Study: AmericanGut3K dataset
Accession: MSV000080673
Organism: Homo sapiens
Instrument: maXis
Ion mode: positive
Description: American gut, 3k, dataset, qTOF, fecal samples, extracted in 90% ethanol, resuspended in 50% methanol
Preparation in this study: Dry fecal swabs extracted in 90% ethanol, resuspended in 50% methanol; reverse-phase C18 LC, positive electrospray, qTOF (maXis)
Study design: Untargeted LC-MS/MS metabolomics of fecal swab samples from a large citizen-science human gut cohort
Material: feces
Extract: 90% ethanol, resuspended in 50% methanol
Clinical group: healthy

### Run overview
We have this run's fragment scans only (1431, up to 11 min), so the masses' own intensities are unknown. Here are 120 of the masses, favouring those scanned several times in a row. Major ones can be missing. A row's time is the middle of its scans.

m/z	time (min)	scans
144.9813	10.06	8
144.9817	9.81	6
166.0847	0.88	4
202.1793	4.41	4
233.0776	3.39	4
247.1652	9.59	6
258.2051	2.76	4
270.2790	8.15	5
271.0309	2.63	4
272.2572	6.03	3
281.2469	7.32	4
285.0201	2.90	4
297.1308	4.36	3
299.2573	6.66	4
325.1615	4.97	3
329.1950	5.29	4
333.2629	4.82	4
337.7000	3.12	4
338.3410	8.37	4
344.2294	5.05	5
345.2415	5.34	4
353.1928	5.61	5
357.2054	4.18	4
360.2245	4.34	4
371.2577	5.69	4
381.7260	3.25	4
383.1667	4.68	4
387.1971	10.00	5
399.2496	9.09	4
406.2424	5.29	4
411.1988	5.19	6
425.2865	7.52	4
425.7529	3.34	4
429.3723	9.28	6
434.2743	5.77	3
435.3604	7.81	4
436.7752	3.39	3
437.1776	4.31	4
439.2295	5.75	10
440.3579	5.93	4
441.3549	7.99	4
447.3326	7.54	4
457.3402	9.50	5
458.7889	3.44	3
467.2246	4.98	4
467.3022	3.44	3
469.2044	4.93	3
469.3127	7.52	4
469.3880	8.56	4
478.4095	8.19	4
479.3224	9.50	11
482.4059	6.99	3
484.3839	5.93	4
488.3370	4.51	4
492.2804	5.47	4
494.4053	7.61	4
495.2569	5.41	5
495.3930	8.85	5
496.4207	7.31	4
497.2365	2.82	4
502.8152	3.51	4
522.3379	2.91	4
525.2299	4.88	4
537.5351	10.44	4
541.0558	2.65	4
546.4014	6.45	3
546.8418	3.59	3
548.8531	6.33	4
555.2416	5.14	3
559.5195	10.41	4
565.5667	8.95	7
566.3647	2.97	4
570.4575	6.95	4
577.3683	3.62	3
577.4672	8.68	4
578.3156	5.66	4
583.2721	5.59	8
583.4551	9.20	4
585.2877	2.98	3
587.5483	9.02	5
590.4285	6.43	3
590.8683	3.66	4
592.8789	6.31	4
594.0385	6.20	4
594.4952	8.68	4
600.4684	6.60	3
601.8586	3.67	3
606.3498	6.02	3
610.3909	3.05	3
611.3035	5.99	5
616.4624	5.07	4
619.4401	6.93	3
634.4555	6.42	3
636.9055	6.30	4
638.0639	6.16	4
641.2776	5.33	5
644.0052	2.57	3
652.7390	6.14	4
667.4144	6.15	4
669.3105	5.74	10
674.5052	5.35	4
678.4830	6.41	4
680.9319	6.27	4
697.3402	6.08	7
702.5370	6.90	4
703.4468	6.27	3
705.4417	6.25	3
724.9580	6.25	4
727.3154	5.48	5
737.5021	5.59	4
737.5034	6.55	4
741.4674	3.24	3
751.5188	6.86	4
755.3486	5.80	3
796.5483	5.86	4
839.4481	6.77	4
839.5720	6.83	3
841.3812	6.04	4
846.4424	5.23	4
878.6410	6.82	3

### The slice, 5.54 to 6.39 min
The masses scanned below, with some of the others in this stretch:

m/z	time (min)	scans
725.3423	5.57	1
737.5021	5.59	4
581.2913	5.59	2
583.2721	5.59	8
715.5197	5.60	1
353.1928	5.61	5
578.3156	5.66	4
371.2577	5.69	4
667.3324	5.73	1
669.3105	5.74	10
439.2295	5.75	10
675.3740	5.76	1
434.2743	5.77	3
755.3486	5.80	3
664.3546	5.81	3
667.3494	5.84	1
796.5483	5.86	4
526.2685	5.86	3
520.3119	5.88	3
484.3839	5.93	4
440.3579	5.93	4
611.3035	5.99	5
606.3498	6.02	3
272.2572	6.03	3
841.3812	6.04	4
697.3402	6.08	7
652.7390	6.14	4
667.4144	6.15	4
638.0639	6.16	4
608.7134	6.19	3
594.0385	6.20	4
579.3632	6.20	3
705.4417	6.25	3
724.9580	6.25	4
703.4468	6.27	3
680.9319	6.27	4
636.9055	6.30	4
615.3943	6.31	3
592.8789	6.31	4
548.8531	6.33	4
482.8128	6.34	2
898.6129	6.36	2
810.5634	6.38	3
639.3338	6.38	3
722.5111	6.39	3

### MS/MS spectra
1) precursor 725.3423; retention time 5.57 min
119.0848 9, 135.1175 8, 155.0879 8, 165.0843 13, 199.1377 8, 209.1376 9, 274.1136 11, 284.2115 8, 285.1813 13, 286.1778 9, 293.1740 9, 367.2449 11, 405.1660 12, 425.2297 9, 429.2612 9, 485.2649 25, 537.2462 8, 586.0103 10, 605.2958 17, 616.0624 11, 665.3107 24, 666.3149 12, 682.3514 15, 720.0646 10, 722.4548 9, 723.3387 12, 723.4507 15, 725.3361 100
Ion formula probably C36H53O15+. A better scan would help confirm this.

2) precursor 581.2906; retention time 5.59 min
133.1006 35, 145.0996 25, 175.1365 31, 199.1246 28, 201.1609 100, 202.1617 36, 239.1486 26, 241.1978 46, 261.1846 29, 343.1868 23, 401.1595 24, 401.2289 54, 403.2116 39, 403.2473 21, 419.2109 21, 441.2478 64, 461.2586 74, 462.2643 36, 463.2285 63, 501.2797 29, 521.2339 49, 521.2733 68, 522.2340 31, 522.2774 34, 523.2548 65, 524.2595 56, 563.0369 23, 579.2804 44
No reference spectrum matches. No confident formula. Neutral losses: C6H12O6 to 401.2289. Small ions: 133.1006 C10H13+.

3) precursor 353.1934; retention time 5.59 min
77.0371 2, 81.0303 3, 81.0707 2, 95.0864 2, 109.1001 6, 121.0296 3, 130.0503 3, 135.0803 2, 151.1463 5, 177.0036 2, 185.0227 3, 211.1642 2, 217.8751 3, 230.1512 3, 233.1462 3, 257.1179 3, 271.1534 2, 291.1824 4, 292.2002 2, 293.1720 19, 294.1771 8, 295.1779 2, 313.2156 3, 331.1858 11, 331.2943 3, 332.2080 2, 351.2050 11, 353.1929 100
Ion formula probably C17H30NaO6+.

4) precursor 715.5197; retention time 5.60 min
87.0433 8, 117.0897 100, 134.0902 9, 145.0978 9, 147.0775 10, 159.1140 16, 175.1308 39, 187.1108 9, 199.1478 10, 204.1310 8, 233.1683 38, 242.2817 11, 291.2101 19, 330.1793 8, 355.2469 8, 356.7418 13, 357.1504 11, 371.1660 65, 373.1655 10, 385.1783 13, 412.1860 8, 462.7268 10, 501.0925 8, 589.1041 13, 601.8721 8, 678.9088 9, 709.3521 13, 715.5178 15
Ion formula probably C36H75O13+.

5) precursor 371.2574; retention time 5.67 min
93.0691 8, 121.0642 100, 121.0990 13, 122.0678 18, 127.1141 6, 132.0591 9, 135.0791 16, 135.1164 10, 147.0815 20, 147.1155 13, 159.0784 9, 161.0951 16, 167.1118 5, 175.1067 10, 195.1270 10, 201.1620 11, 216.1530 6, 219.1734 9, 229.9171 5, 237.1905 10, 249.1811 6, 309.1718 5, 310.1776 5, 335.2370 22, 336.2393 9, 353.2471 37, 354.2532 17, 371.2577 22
Tentatively 3-Oxochola-1,4-dien-24-oic Acid, CC(CCC(=O)O)C1CCC2C3CCC4=CC(=O)C=CC4(C)C3CCC12C (C24H34O3, [M+H]+). (p = 0.59). Class: Steroids and steroid derivatives.
Ranked candidates for C24H34O3 [M+H]+: 3-Oxochola-1,4-dien-24-oic Acid, CC(CCC(=O)O)C1CCC2C3CCC4=CC(=O)C=CC4(C)C3CCC12C: 59%; none of these: 41%
Peaks: 93.0691: C7H9+; 121.0642: C8H9O+; 135.0791: C9H11O+; 135.1164: C10H15+; 147.1155: C11H15+; 161.0951: C11H13O+; 219.1734: C15H23O+; 335.2370: C24H31O+ (loss of 2 H2O); 353.2471: C24H33O2+ (loss of H2O); 371.2577: C24H35O3+ (precursor)

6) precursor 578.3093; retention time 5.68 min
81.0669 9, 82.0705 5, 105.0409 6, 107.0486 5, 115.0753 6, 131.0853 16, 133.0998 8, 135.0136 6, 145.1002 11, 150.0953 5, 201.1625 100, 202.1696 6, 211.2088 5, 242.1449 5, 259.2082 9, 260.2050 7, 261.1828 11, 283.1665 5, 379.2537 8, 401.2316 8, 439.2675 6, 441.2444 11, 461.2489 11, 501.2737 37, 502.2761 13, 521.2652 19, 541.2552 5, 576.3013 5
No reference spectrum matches. No confident formula. Small ions: 145.1002 C11H13+, 131.0853 C10H11+.

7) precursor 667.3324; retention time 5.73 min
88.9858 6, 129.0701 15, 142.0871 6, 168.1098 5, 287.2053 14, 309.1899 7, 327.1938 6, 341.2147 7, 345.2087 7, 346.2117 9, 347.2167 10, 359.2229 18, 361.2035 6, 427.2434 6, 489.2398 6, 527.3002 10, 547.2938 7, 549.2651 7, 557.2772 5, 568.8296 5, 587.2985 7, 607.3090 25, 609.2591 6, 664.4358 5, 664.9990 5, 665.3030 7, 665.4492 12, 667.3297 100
Ion formula probably C32H52NaO13+. A better scan would help confirm this.

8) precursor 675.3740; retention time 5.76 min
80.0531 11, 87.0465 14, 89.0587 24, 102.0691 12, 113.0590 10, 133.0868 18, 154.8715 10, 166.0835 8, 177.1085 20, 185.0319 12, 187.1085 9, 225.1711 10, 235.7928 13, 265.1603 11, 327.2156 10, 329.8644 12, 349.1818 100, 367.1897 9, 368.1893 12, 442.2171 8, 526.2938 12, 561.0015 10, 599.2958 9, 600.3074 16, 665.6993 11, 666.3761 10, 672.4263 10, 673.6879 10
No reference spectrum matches. No confident formula. Small ions: 89.0587 C4H9O2+.

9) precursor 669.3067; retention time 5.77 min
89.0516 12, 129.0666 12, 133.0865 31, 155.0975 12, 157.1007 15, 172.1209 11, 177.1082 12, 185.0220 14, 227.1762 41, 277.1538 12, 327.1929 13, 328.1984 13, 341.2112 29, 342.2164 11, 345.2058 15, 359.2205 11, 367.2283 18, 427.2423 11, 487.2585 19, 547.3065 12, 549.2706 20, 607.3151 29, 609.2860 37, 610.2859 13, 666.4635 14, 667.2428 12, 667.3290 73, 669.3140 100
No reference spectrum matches. No confident formula. Neutral losses: C2H4O2 to 609.2860. Small ions: 157.1007 C12H13+, 133.0865 C6H13O3+.

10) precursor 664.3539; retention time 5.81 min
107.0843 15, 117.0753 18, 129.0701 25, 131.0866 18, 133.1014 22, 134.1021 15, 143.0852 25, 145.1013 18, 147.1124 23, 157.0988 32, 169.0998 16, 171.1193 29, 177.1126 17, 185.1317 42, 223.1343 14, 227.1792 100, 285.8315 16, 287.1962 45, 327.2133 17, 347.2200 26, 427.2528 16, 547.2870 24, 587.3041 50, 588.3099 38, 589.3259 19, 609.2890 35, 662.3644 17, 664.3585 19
Ion formula probably C31H54NO14+. This ion alone may not settle the call. (p = 0.79).
Peaks: 107.0843: C8H11+; 129.0701: C10H9+; 133.1014: C10H13+; 143.0852: C11H11+; 145.1013: C11H13+; 169.0998: C13H13+; 185.1317: C14H17+; 223.1343: C16H17N+•; 227.1792: C17H23+; 347.2200: C21H31O4+; 427.2528: C19H39O10+; 547.2870: C30H43O9+; 587.3041: C29H47O12+ (loss of C2H7NO2); 588.3099: C29H48O12+•; 664.3585: C31H54NO14+ (precursor)

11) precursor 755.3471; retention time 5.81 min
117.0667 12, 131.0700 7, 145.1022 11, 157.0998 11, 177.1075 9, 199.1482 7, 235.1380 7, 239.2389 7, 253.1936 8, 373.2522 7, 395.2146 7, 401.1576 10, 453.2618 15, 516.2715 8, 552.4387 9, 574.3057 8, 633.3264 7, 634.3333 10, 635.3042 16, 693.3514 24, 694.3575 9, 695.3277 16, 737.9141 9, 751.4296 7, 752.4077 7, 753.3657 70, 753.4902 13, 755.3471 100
Ion formula probably C35H56NaO16+. This ion alone may not settle the call.

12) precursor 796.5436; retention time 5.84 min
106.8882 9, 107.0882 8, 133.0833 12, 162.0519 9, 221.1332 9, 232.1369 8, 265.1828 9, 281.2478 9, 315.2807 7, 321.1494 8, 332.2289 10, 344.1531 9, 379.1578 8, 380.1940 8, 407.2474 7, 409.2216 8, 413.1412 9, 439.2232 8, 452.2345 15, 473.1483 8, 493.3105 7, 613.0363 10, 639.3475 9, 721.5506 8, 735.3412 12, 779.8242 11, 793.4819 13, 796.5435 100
A weak lead: PC 34:2;O, C42H80NO9P, [M+Na]+. This ion alone may not settle the call. (p = 0.67).
Peaks: 162.0519: C7H9NNaO2+; 221.1332: C17H17+; 265.1828: C19H23N+•; 281.2478: C18H33O2+; 380.1940: C18H32NNaO4P+; 439.2232: C21H37NaO6P+; 452.2345: C18H40NNaO8P+; 721.5506: C41H79NaO6P+ (loss of CHNO3); 796.5435: C42H80NNaO9P+ (precursor)

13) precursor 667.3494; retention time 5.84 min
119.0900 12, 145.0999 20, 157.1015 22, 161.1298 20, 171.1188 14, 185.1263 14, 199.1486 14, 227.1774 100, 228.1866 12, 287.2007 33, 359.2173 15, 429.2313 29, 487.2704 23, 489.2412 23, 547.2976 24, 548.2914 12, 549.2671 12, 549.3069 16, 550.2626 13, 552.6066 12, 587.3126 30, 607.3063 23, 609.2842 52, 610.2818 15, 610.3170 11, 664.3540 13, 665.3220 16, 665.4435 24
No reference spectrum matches. No confident formula. Small ions: 157.1015 C12H13+.

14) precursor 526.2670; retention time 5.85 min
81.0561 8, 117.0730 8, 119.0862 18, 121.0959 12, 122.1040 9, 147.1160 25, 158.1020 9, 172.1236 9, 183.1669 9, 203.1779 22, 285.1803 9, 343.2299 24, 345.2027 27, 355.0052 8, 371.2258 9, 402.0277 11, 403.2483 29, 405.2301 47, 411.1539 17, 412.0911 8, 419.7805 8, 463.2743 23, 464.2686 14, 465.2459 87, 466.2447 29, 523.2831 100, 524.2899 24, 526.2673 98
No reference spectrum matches. No confident formula. Neutral losses: C2H4O2 to 466.2447. Small ions: 147.1160 C11H15+, 121.0959 C4H13N2O2+, 119.0862 C9H11+.

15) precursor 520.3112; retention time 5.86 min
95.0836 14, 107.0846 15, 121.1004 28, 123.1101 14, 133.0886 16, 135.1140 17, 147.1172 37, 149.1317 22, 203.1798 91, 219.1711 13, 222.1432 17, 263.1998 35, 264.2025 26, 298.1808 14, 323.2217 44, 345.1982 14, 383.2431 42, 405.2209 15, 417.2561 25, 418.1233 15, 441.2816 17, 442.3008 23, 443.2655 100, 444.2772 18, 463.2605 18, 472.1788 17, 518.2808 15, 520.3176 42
Ion formula probably C25H46NO10+. A better scan would help confirm this. (p = 0.81).
Peaks: 107.0846: C8H11+; 121.1004: C9H13+; 133.0886: C9H11N+•; 147.1172: C11H15+; 149.1317: C11H17+; 203.1798: C15H23+; 263.1998: C17H27O2+; 323.2217: C19H31O4+; 383.2431: C21H35O6+; 441.2816: C24H41O7+ (loss of CH5NO3); 443.2655: C23H39O8+ (loss of C2H7NO2); 444.2772: C19H42NO10+ (loss of C6H4)

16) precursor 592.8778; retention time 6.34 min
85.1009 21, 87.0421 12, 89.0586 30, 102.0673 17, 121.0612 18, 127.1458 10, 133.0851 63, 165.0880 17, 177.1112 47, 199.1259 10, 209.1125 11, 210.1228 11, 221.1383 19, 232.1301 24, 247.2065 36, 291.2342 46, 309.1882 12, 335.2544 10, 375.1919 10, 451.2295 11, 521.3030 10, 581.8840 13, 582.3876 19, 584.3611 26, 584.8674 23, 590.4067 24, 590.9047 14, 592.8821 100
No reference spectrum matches. No confident formula. Small ions: 89.0586 C4H9O2+, 85.1009 C6H13+.

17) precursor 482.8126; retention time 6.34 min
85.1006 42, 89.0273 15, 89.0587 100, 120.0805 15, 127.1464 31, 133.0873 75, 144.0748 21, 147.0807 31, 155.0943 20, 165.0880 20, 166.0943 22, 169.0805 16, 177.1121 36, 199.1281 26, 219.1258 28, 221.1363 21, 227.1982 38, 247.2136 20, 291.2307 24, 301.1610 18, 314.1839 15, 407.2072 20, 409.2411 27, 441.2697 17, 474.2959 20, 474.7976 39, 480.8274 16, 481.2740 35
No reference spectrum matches. No confident formula. Small ions: 120.0805 C8H10N+, 89.0587 C4H9O2+, 85.1006 C6H13+.

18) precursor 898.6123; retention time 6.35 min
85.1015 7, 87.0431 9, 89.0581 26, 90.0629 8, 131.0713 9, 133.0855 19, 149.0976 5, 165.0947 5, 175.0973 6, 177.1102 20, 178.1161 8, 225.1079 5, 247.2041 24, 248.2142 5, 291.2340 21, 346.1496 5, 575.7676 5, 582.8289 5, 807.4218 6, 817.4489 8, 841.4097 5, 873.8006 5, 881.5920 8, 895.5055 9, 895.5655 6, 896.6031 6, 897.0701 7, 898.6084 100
Ion formula probably C45H88NO16+. A better scan would help confirm this.

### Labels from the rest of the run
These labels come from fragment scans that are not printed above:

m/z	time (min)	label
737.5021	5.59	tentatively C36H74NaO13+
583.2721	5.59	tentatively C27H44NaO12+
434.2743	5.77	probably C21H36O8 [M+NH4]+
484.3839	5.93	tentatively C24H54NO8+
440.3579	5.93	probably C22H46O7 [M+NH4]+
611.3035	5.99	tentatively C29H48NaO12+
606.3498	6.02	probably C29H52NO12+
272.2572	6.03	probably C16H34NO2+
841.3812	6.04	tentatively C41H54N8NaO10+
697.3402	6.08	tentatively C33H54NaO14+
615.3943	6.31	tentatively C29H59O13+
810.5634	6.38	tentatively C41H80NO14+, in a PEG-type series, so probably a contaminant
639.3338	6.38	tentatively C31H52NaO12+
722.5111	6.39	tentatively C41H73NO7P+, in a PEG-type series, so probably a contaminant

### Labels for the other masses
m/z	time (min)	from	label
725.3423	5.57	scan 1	tentatively C36H53O15+
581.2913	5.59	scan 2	no label
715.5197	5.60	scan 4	tentatively C36H75O13+
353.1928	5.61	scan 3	tentatively C17H30NaO6+
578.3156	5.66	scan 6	no label
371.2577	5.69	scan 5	tentatively 3-Oxochola-1,4-dien-24-oic Acid, C24H34O3 [M+H]+
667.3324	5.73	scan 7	tentatively C32H52NaO13+
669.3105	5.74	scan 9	no label
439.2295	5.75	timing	probably [M+Na]+ of the molecule that gives 434.2743 (C21H36O8)
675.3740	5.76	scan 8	no label
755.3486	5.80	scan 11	tentatively C35H56NaO16+
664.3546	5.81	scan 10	tentatively C31H54NO14+
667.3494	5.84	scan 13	no label
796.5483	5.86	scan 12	tentatively PC 34:2;O, C42H80NO9P [M+Na]+
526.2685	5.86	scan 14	no label
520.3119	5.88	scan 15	tentatively C25H46NO10+
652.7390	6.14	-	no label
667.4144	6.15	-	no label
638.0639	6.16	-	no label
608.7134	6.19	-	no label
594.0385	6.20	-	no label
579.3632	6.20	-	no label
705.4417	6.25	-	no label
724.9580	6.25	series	probably a PEG-type polymer or detergent, one of a series 44.026 Da apart in neutral mass
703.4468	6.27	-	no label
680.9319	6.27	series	probably a PEG-type polymer or detergent, one of a series 44.026 Da apart in neutral mass
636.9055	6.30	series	probably a PEG-type polymer or detergent, one of a series 44.026 Da apart in neutral mass
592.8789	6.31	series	probably a PEG-type polymer or detergent, one of a series 44.026 Da apart in neutral mass
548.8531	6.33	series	probably a PEG-type polymer or detergent, one of a series 44.026 Da apart in neutral mass
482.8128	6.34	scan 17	no label
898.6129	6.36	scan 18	tentatively C45H88NO16+, in a PEG-type series, so probably a contaminant

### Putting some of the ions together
- At 5.77 min, 2 masses probably come from one molecule, C21H36O8: 434.2743 [M+NH4]+ and 439.2295 [M+Na]+.